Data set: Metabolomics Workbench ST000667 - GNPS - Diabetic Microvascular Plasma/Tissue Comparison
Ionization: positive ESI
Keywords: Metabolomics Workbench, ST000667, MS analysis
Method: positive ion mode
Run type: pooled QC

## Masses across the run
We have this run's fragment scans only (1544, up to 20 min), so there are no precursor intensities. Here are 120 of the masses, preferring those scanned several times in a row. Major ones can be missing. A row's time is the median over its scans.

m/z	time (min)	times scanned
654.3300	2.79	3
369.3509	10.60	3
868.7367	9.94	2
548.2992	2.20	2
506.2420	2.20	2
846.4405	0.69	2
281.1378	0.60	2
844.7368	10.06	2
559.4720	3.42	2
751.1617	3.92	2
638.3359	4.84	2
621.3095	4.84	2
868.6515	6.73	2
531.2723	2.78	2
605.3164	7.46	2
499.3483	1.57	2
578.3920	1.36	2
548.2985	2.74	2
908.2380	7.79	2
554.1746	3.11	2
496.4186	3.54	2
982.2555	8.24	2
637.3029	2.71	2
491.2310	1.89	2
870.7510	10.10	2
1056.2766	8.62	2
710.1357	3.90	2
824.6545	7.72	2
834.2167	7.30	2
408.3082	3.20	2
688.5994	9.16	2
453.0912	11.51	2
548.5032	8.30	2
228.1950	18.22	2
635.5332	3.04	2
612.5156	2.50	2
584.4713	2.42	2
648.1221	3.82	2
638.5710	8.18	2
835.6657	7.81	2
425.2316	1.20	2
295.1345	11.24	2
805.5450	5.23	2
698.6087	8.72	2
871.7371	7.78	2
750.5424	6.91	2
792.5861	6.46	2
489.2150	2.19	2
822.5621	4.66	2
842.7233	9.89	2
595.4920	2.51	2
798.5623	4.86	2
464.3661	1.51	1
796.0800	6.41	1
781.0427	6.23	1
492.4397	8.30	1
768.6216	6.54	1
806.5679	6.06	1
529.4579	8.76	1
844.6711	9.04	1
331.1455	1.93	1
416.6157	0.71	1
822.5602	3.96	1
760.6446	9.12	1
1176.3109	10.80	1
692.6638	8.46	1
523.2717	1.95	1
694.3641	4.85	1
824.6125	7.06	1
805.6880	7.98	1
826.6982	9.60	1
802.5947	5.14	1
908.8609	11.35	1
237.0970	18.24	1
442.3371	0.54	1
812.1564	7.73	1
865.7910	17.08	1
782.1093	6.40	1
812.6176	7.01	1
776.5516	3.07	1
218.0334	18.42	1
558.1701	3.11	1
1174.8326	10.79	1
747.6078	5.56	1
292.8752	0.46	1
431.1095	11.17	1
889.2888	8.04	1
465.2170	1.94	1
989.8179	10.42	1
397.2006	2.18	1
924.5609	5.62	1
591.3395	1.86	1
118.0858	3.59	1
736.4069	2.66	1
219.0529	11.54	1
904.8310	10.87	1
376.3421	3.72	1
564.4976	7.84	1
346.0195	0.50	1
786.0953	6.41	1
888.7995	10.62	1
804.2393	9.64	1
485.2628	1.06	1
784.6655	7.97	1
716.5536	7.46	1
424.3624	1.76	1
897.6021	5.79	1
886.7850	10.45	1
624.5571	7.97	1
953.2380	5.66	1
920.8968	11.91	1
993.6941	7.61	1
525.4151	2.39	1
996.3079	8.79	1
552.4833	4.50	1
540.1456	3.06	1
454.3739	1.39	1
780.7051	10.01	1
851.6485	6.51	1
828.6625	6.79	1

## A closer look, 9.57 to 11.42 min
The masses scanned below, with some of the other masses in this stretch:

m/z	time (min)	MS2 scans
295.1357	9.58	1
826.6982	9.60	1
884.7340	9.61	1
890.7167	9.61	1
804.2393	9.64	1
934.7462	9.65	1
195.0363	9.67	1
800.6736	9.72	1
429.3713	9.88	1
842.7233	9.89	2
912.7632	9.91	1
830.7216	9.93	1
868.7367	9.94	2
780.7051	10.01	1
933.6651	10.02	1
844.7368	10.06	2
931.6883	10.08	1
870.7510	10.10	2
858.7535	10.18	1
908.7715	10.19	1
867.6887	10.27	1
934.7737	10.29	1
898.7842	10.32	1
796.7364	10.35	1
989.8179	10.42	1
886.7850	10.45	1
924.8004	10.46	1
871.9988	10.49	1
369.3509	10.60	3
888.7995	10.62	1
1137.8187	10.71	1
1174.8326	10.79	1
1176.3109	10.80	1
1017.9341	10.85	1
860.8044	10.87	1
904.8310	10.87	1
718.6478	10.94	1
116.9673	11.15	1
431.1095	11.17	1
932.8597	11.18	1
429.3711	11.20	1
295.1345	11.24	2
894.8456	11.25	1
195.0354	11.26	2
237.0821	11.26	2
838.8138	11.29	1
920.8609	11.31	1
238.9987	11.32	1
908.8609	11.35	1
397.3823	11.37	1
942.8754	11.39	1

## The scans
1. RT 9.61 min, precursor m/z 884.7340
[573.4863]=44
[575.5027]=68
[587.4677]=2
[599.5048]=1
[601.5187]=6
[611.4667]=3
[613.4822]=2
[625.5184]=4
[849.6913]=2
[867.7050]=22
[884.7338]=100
Tentative composition C55H98NO7+.
Peak formulas, by exact mass: 884.7338 precursor | 867.7050 C55H95O7+ | 625.5184 C41H69O4+ | 601.5187 C39H69O4+ | 575.5027 C37H67O4+ | 573.4863 C37H65O4+

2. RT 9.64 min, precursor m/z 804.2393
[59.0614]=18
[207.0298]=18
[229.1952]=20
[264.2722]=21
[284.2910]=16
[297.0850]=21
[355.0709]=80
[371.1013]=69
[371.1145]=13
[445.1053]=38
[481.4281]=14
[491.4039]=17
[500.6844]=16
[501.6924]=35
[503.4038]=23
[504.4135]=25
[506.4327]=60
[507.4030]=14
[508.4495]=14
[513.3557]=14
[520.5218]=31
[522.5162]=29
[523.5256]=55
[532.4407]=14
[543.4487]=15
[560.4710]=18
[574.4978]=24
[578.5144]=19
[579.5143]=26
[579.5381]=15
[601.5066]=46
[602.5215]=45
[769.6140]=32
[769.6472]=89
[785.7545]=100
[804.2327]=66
Likely siloxane background ion. This scan alone may not settle the call. (p = 0.92)

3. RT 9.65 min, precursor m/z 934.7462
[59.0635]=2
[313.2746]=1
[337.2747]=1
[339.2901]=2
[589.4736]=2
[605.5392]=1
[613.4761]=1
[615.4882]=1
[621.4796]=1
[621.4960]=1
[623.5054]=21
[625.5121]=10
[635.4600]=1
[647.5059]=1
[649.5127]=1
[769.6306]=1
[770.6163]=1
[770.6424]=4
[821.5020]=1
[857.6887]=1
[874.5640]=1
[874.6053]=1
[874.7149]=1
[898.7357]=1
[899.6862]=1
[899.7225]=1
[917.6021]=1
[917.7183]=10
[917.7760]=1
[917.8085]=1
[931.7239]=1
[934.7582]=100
Tentative composition C59H100NO7+. (p = 0.89).
Peak formulas, by exact mass: 934.7582 precursor | 898.7357 C59H96NO5+ | 770.6424 C52H84NO3+ | 769.6306 C49H85O6+ | 647.5059 C43H67O4+ | 625.5121 C40H67NO4+• | 623.5054 C41H67O4+ | 339.2901 C21H39O3+ | 337.2747 C21H37O3+

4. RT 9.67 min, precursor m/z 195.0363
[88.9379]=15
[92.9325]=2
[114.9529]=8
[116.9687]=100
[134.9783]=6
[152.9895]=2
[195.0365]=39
Likely inorganic or metal-containing ion. (p = 0.80)

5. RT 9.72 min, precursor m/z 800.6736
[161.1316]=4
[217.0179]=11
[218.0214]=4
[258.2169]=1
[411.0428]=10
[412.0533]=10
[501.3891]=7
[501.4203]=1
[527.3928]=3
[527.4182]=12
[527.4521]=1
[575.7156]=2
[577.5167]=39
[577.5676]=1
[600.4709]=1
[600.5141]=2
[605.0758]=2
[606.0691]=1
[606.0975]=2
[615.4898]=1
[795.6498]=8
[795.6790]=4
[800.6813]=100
Tentative composition C50H90NO6+. This scan alone may not settle the call. (p = 0.82).
Peak formulas, by exact mass: 800.6813 precursor | 577.5167 C37H69O4+

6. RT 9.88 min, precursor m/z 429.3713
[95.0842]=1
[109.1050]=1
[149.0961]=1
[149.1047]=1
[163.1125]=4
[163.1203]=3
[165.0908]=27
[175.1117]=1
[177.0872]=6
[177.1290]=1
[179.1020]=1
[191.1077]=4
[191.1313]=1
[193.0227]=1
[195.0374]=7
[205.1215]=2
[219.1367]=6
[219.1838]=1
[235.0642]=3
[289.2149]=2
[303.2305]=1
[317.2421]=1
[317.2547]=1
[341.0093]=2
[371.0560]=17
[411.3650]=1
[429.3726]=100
Ion C29H49O2+, likely [M+H]+ of C29H48O2; structure open.

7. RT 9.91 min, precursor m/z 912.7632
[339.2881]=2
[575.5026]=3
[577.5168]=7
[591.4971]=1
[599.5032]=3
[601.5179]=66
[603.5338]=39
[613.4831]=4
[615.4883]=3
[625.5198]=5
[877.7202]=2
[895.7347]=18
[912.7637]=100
Tentative composition C57H102NO7+.
Peak formulas, by exact mass: 912.7637 precursor | 895.7347 C57H99O7+ | 625.5198 C41H69O4+ | 613.4831 C39H65O5+ | 603.5338 C39H71O4+ | 601.5179 C39H69O4+ | 599.5032 C39H67O4+ | 577.5168 C37H69O4+ | 575.5026 C37H67O4+

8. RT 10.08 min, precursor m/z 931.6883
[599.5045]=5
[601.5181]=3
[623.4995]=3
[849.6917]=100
Tentative composition C54H96N2O8P+.

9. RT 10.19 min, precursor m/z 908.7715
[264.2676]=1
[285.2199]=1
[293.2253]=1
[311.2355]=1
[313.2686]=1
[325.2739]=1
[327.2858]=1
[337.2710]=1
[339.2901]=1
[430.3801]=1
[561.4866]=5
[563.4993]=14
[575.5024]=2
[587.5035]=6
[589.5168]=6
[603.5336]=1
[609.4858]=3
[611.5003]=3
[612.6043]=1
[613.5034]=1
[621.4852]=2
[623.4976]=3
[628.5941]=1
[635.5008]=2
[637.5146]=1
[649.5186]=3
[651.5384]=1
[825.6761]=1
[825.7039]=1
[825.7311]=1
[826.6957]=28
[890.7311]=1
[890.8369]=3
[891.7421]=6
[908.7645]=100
No formula scored well. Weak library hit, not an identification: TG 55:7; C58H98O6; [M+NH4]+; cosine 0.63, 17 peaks. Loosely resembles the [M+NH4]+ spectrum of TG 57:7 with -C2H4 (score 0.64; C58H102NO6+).

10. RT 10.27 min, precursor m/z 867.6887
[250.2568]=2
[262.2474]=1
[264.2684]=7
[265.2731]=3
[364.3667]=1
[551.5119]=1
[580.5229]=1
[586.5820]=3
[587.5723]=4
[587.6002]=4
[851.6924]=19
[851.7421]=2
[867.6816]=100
Tentative composition C53H96KO6+. Another ion of the same compound would help confirm this.

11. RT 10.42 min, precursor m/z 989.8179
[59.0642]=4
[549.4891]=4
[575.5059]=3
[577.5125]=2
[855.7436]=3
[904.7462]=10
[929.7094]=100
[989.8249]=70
Likely siloxane background ion. This scan alone may not settle the call. (p = 0.93)

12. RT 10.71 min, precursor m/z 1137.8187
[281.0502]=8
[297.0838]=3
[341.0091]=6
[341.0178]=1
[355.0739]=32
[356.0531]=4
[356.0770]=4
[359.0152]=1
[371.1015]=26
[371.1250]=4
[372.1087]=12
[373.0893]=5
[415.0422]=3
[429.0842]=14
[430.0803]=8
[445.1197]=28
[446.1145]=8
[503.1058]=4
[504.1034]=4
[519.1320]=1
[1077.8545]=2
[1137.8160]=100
Likely siloxane background ion. (p = 0.95)

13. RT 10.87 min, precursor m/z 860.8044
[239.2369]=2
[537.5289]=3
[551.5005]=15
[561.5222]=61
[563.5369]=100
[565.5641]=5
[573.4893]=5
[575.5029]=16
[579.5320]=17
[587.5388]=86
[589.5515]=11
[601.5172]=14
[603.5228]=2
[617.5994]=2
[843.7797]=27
The ion is C55H106NO5+. Another ion of the same compound would help confirm this. (p = 0.91).
Peak formulas, by exact mass: 843.7797 C55H103O5+ | 587.5388 C39H71O3+ | 575.5029 C37H67O4+ | 561.5222 C37H69O3+

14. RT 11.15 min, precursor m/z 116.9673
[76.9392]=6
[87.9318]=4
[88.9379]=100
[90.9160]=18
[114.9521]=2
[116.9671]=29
Likely inorganic or metal-containing ion. (p = 0.80)

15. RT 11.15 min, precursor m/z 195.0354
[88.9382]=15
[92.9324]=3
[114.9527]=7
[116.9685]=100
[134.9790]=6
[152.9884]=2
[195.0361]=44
Likely inorganic or metal-containing ion. (p = 0.80)

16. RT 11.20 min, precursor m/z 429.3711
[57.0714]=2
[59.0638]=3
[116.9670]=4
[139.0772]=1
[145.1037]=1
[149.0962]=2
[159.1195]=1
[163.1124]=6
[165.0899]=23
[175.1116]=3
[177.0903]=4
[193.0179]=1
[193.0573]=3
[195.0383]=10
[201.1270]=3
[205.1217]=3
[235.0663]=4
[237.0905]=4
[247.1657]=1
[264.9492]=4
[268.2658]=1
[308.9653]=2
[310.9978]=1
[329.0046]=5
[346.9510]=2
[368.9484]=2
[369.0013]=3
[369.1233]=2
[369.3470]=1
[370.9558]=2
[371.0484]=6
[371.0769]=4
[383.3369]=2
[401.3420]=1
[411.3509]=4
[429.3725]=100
Tentative composition C29H49O2+.

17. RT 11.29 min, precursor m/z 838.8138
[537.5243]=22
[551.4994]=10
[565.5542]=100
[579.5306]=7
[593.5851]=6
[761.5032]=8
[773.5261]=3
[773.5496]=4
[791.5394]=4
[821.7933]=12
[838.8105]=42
Losses from the precursor: NH3 to 821.7933. No formula scored well. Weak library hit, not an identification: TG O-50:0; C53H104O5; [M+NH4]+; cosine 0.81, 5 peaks.

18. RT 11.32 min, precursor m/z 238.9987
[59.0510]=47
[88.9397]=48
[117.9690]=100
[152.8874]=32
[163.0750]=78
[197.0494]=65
Likely inorganic or metal-containing ion. This scan alone may not settle the call. (p = 0.73)

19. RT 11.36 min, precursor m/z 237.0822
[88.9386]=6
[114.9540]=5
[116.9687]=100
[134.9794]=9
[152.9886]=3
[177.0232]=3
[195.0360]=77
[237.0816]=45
Likely inorganic or metal-containing ion. (p = 0.93)

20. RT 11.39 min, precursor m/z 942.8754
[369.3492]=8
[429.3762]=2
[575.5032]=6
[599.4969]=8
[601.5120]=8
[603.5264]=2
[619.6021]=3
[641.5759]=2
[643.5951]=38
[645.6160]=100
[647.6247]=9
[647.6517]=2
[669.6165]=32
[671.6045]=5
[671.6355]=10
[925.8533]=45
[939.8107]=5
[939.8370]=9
Tentative composition C61H116NO5+. (p = 0.58).
Peak formulas, by exact mass: 671.6355 C45H83O3+ | 669.6165 C45H81O3+ | 645.6160 C43H81O3+ | 643.5951 C42H77NO3+• | 575.5032 C37H67O4+

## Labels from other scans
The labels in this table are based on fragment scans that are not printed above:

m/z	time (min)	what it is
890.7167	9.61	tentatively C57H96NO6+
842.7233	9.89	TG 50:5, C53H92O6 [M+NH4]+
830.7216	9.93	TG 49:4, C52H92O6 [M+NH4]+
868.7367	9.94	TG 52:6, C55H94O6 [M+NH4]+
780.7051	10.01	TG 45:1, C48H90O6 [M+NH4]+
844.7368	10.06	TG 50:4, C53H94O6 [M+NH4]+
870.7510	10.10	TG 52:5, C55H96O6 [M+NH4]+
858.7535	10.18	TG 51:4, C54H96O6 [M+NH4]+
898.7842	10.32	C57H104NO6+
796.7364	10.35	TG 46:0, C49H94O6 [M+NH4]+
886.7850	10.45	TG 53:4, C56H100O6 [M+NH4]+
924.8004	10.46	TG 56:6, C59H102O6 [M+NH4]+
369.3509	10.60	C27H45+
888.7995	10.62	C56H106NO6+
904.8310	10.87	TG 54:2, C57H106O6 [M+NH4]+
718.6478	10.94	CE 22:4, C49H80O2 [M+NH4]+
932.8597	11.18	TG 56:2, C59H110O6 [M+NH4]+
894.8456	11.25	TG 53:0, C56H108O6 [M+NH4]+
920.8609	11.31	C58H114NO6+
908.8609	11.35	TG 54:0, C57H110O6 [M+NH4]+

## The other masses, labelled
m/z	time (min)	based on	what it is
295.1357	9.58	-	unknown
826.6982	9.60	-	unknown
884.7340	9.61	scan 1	tentatively C55H98NO7+
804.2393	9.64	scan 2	probably a siloxane background ion
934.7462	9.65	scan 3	tentatively C59H100NO7+
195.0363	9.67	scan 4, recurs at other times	probably an inorganic or metal-containing ion (perhaps background, or a peak's tail)
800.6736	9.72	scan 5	tentatively C50H90NO6+
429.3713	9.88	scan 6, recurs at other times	probably C29H48O2 [M+H]+ (perhaps background, or a peak's tail)
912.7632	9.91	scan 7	tentatively C57H102NO7+
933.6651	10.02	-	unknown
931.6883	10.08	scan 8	tentatively C54H96N2O8P+
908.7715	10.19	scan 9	unknown
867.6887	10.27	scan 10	tentatively C53H96KO6+
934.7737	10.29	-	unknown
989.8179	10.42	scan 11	probably a siloxane background ion
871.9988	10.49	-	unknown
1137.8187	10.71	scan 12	probably a siloxane background ion
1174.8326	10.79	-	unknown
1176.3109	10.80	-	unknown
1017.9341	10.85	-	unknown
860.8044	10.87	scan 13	probably C55H106NO5+
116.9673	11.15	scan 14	probably an inorganic or metal-containing ion
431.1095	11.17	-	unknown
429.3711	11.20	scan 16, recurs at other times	tentatively C29H49O2+ (perhaps background, or a peak's tail)
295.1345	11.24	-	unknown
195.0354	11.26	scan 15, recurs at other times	probably an inorganic or metal-containing ion (perhaps background, or a peak's tail)
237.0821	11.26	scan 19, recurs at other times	probably an inorganic or metal-containing ion (perhaps background, or a peak's tail)
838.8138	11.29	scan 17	unknown
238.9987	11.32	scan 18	probably an inorganic or metal-containing ion
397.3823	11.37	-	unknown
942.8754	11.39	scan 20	tentatively C61H116NO5+